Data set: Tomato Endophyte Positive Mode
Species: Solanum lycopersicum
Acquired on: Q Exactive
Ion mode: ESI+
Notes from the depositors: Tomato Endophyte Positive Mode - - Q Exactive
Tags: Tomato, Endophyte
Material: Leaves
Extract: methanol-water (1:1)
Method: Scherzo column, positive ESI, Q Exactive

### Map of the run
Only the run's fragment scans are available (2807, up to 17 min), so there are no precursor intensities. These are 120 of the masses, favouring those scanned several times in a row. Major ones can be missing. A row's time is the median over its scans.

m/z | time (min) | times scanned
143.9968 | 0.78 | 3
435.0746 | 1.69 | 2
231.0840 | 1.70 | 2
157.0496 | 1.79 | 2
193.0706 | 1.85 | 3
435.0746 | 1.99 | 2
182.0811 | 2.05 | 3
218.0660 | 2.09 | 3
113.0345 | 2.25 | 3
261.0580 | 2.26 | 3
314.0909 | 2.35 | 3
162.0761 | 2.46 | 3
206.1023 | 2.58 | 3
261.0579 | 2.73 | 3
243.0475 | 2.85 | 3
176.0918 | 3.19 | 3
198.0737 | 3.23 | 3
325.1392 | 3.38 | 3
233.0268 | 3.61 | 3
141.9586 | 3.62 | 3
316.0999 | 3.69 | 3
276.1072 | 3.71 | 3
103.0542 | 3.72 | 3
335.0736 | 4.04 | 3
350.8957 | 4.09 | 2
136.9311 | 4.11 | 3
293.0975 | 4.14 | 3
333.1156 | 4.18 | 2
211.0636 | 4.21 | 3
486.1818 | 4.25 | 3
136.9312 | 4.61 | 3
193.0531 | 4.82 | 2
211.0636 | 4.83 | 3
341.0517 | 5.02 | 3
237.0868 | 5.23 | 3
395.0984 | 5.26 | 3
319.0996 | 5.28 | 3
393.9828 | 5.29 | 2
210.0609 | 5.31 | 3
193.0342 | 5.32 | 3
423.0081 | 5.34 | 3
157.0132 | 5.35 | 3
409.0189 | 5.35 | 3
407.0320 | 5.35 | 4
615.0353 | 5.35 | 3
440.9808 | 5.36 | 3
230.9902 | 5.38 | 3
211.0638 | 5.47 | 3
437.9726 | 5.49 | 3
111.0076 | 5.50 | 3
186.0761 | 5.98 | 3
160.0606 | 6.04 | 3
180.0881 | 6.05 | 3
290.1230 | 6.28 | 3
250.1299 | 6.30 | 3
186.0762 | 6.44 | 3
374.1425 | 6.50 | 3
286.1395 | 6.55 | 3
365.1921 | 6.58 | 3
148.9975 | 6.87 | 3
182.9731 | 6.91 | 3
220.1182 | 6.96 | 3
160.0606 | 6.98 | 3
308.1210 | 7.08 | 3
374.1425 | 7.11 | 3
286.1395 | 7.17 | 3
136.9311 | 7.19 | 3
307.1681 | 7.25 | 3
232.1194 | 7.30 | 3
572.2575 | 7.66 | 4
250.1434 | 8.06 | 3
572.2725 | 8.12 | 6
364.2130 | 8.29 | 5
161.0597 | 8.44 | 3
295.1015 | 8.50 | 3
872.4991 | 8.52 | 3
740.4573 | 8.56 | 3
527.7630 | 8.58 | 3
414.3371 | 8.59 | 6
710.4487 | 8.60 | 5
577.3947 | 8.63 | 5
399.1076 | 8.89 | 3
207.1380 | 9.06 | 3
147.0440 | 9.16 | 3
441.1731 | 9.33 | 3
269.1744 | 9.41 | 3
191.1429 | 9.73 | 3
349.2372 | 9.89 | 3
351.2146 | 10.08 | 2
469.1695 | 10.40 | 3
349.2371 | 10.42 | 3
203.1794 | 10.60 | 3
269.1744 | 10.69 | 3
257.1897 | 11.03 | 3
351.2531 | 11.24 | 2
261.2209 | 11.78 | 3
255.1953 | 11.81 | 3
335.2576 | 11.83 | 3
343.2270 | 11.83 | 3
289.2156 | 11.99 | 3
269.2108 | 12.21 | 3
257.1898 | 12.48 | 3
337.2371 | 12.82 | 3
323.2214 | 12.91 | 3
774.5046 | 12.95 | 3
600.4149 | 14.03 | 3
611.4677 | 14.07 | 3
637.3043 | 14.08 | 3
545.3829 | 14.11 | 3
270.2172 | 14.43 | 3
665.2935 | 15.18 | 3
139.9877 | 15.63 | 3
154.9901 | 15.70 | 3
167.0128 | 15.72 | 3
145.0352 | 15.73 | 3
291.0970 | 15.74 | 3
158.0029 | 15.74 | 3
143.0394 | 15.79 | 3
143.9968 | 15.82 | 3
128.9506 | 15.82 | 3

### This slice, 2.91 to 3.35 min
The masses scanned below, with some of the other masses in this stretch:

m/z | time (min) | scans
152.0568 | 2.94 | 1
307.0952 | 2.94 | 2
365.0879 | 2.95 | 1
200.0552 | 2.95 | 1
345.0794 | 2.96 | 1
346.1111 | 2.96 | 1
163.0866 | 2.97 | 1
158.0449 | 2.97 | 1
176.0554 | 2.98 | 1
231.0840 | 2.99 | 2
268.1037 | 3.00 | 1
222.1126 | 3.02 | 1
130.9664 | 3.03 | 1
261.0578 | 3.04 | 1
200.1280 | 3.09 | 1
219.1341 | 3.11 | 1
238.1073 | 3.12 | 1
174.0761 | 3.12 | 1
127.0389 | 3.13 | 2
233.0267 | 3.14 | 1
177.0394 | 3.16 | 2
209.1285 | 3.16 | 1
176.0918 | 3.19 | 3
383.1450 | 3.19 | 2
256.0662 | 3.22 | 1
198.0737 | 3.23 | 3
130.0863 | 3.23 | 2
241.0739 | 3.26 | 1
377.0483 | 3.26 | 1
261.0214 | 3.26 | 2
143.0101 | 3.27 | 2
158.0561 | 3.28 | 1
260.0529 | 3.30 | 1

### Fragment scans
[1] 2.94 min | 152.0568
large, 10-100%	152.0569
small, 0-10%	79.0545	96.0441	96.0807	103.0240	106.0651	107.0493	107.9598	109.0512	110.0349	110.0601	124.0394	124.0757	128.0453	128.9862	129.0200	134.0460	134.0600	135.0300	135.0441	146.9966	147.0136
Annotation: The ion is C5H6N5O+.

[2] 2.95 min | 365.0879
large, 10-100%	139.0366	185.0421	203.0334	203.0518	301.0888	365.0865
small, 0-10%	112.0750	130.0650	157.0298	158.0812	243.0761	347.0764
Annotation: Ion C12H22NaO9S+, likely [M+Na]+ of C12H22O9S; structure open. Estimated probability 0.96.
Ranked candidates for C12H22O9S [M+Na]+:
C[S+]([O-])CCCC(OC1OC(CO)C(O)C(O)C1O)C(=O)O (in silico): 0.11
other: 0.89
Peak formulas, by exact mass:
365.0865 precursor
347.0764 C12H20NaO8S+
301.0888 C11H18NaO8+
203.0518 C6H12NaO6+
157.0298 C5H10NaO2S+
139.0366 C5H8NaO3+

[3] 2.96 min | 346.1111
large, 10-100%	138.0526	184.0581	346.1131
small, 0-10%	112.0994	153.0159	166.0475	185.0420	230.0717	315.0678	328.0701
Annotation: Neutral losses: C6H10O5 to 184.0581. Tentative formulas, best first: C12H21NNaO9+ 0.56. Top candidate: [M+Na]+ of C12H21NO9. Under C12H21NNaO9+: assigned product ions: 315.0678 C11H16NaO9+, 184.0581 C6H11NNaO4+, 166.0475 C6H9NNaO3+, 138.0526 C5H9NNaO2+.

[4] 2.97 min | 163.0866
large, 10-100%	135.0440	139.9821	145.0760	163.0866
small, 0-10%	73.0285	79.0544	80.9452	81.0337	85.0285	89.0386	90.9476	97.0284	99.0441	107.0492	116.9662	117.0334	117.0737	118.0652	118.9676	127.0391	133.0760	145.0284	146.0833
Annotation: The ion is C9H11N2O+. This scan alone may not settle the call.

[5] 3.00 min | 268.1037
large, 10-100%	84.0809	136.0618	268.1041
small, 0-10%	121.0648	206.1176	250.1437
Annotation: [M+H]+ of C10H13N5O4; best candidate, uncertain: Adenosine, Nc1ncnc2c1ncn2C1OC(CO)C(O)C1O. Estimated probability 0.53.
Ranked candidates for C10H13N5O4 [M+H]+:
Adenosine, Nc1ncnc2c1ncn2C1OC(CO)C(O)C1O: 0.53
other: 0.47
Peak formulas, by exact mass:
268.1041 precursor
136.0618 C5H6N5+
84.0809 C5H10N+

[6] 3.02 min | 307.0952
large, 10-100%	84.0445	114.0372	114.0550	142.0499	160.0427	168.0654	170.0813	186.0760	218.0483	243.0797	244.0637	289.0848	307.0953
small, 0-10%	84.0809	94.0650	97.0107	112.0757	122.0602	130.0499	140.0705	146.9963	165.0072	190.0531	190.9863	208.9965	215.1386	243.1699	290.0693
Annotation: Best ion formula, uncertain: C11H19N2O6S+. Estimated probability 0.52.
Peak formulas, by exact mass:
307.0953 precursor
290.0693 C11H16NO6S+
289.0848 C11H17N2O5S+
244.0637 C10H14NO4S+
243.0797 C10H15N2O3S+
218.0483 C8H12NO4S+
186.0760 C8H12NO4+
170.0813 C8H12NO3+
168.0654 C8H10NO3+
160.0427 C6H10NO2S+
142.0499 C6H8NO3+
140.0705 C7H10NO2+
130.0499 C5H8NO3+
114.0550 C5H8NO2+
114.0372 C5H8NS+
94.0650 C6H8N+
84.0809 C5H10N+
84.0445 C4H6NO+

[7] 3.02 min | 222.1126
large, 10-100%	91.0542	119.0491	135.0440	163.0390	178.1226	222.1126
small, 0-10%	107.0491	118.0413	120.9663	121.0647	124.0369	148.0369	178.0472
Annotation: The ion is C12H16NO3+. Estimated probability 1.00.
Peak formulas, by exact mass:
222.1126 precursor
178.1226 C11H16NO+
163.0390 C9H7O3+
135.0440 C8H7O2+
121.0647 C8H9O+
119.0491 C8H7O+
118.0413 C8H6O+•
107.0491 C7H7O+
91.0542 C7H7+

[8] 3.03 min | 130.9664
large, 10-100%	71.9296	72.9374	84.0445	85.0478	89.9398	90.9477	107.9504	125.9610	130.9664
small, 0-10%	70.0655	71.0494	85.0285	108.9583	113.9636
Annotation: Likely inorganic or metal-containing ion. Estimated probability 0.80.

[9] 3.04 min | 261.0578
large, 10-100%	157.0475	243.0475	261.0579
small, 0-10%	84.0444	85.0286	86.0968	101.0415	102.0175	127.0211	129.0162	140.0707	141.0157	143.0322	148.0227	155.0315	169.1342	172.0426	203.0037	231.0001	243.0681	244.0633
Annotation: The ion is C8H14NaO8+. This ion alone may not settle the call. Estimated probability 0.91.
Peak formulas, by exact mass:
261.0579 precursor
243.0475 C8H12NaO7+
157.0475 C5H10NaO4+
155.0315 C5H8NaO4+
141.0157 C4H6NaO4+
129.0162 C3H6NaO4+

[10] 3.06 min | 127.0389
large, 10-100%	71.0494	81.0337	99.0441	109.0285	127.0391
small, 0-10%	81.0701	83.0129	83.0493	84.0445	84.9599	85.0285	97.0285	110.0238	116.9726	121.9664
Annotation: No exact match. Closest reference: a known compound, Cc1cc(O)c(C)o1 ([M+H]+ 113.0597), shifted by +13.9793 (+O -H2). 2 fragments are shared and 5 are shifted. So [M+H]+ of C6H6O3. Suggests CH2 oxidized to a carbonyl. Treat the relationship as a lead only.
Peak formulas, by exact mass:
127.0391 precursor
109.0285 C6H5O2+
99.0441 C5H7O2+
85.0285 C4H5O2+
83.0129 C4H3O2+
81.0337 C5H5O+
71.0494 C4H7O+

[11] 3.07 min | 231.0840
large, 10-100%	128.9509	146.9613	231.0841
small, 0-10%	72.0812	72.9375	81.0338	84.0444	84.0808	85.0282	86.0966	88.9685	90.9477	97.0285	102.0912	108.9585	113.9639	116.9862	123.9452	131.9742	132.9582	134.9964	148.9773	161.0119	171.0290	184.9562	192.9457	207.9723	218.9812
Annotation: Small ions: 171.0290 C7H7O5+, 84.0808 C5H10N+, 84.0444 C4H6NO+, 81.0338 C5H5O+, 72.0812 C4H10N+.

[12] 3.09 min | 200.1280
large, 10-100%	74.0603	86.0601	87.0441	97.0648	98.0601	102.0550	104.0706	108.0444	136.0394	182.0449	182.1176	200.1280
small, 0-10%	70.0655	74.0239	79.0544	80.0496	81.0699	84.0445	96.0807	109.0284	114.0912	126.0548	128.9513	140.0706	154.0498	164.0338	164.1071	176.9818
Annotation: The ion is C10H18NO3+. Estimated probability 0.98.
Peak formulas, by exact mass:
200.1280 precursor
182.1176 C10H16NO2+
164.1071 C10H14NO+
126.0548 C6H8NO2+
108.0444 C6H6NO+
104.0706 C4H10NO2+
102.0550 C4H8NO2+
98.0601 C5H8NO+
97.0648 C6H9O+
87.0441 C4H7O2+
86.0601 C4H8NO+
84.0445 C4H6NO+
80.0496 C5H6N+
79.0544 C6H7+
74.0603 C3H8NO+
74.0239 C2H4NO2+
70.0655 C4H8N+

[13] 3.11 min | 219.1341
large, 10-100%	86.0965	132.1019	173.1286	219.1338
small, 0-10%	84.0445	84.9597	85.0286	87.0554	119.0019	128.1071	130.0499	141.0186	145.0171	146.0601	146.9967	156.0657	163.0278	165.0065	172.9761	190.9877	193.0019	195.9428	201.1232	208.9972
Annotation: Tentatively Serylleucine, CC(C)CC(NC(=O)C(N)CO)C(=O)O or a related isomer (C9H18N2O4, [M+H]+). Estimated probability 0.69.
Peak formulas, by exact mass:
219.1338 precursor
201.1232 C9H17N2O3+
173.1286 C8H17N2O2+
156.0657 C7H10NO3+
132.1019 C6H14NO2+
128.1071 C7H14NO+
87.0554 C3H7N2O+
86.0965 C5H12N+
85.0286 C4H5O2+
84.0445 C4H6NO+

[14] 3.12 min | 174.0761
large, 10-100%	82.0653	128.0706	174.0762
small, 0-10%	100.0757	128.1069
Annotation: Ion C7H12NO4+, likely [M+H]+ of C7H11NO4; structure open. Estimated probability 0.85. Likely class: Carboxylic acids and derivatives.
Peak formulas, by exact mass:
174.0762 precursor
128.0706 C6H10NO2+
82.0653 C5H8N+

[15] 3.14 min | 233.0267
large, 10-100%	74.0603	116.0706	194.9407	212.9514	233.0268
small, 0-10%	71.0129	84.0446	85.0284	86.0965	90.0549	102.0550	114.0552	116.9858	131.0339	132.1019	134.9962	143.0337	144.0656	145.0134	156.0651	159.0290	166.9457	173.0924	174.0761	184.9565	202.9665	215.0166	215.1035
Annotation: Neutral losses: H2O to 215.0166. Small ions: 131.0339 C5H7O4+, 71.0129 C3H3O2+.

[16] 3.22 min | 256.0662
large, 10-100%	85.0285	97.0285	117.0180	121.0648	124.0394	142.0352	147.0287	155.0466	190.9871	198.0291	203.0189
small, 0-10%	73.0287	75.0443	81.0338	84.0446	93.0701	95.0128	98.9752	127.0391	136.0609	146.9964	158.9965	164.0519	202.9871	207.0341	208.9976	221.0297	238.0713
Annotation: The ion is C7H14NO9+. This ion alone may not settle the call. Estimated probability 0.95.
Peak formulas, by exact mass:
221.0297 C7H9O8+
203.0189 C7H7O7+
147.0287 C5H7O5+
127.0391 C6H7O3+
117.0180 C4H5O4+
97.0285 C5H5O2+
95.0128 C5H3O2+
85.0285 C4H5O2+
81.0338 C5H5O+
75.0443 C3H7O2+
73.0287 C3H5O2+

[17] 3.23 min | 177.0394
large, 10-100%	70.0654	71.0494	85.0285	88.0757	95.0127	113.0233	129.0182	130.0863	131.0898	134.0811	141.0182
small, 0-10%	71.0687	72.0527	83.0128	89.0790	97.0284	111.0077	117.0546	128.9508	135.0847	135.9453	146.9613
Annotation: Neutral losses: 2 H2O to 141.0182, CH2O2 + H2O to 113.0233. Small ions: 113.0233 C5H5O3+, 111.0077 C5H3O3+, 97.0284 C5H5O2+, 85.0285 C4H5O2+, 71.0494 C4H7O+.

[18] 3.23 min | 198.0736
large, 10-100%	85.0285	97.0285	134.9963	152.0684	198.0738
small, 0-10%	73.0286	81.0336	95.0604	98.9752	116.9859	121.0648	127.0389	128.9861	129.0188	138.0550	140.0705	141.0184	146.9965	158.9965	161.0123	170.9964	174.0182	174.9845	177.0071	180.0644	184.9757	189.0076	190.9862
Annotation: Ion C7H13NNaO4+, likely [M+Na]+ of C7H13NO4; structure open. Estimated probability 0.73.
Ranked candidates for C7H13NO4 [M+Na]+:
2-aminoheptanedioic acid, NC(CCCCC(=O)O)C(=O)O: 0.11
2-[[(1R)-1-carboxyethyl]amino]butanoic acid, CCC(NC(C)C(=O)O)C(=O)O: 0.03
other: 0.86
Peak formulas, by exact mass:
198.0738 precursor
152.0684 C6H11NNaO2+
140.0705 C7H10NO2+
129.0188 C5H5O4+
127.0389 C6H7O3+
97.0285 C5H5O2+
85.0285 C4H5O2+
81.0336 C5H5O+
73.0286 C3H5O2+

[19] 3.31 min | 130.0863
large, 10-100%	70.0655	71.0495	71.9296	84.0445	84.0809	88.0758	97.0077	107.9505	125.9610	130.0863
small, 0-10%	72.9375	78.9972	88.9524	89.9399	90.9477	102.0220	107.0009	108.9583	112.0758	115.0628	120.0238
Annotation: Ion C6H12NO2+, likely [M+H]+ of C6H11NO2; structure open. Estimated probability 0.80.
Ranked candidates for C6H11NO2 [M+H]+:
4-Acetamidobutanal, CC(=O)NCCCC=O: 0.15
other: 0.85
Peak formulas, by exact mass:
130.0863 precursor
88.0758 C4H10NO+
84.0809 C5H10N+
84.0445 C4H6NO+
71.0495 C4H7O+
70.0655 C4H8N+

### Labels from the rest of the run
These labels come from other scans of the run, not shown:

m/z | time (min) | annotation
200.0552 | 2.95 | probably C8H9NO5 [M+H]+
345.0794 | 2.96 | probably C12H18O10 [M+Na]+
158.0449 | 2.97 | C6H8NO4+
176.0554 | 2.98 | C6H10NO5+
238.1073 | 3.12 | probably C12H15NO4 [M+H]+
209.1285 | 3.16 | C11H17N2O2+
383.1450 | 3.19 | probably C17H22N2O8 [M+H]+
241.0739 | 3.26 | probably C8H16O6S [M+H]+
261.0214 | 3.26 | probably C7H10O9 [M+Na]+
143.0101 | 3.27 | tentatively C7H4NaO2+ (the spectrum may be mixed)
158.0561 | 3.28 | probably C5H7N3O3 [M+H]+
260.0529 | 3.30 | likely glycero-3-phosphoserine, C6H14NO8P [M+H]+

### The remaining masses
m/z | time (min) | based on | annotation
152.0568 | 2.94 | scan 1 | probably C5H6N5O+
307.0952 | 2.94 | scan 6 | tentatively C11H19N2O6S+
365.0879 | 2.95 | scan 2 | probably C12H22O9S [M+Na]+
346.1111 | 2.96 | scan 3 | unlabelled
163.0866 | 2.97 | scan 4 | probably C9H11N2O+
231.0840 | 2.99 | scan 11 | unlabelled
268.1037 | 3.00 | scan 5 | tentatively Adenosine, C10H13N5O4 [M+H]+
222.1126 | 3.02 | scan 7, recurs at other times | C12H16NO3+ (perhaps background, or a peak's tail)
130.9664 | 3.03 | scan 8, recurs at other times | probably an inorganic or metal-containing ion (perhaps background, or a peak's tail)
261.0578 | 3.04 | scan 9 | probably C8H14NaO8+
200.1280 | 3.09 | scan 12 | C10H18NO3+
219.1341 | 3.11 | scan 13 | tentatively Serylleucine or an isomer, C9H18N2O4 [M+H]+
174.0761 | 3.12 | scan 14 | probably C7H11NO4 [M+H]+
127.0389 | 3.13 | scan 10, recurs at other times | probably C6H6O3 [M+H]+ (perhaps background, or a peak's tail)
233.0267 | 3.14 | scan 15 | unlabelled
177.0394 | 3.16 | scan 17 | unlabelled
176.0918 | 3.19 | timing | probably [M+H]+ of the molecule that gives 198.0737 (C7H13NO4)
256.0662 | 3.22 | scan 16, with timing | probably [M+NH4]+ of the molecule that gives 261.0214 (C7H10O9)
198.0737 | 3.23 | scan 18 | probably C7H13NO4 [M+Na]+
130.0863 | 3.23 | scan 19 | probably C6H11NO2 [M+H]+
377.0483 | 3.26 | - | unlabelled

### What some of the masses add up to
- At 3.23 min, 2 masses probably come from one molecule, C7H13NO4: 198.0737 [M+Na]+ and 176.0918 [M+H]+.
- At 3.26 min, 2 masses probably come from one molecule, C7H10O9: 261.0214 [M+Na]+ and 256.0662 [M+NH4]+.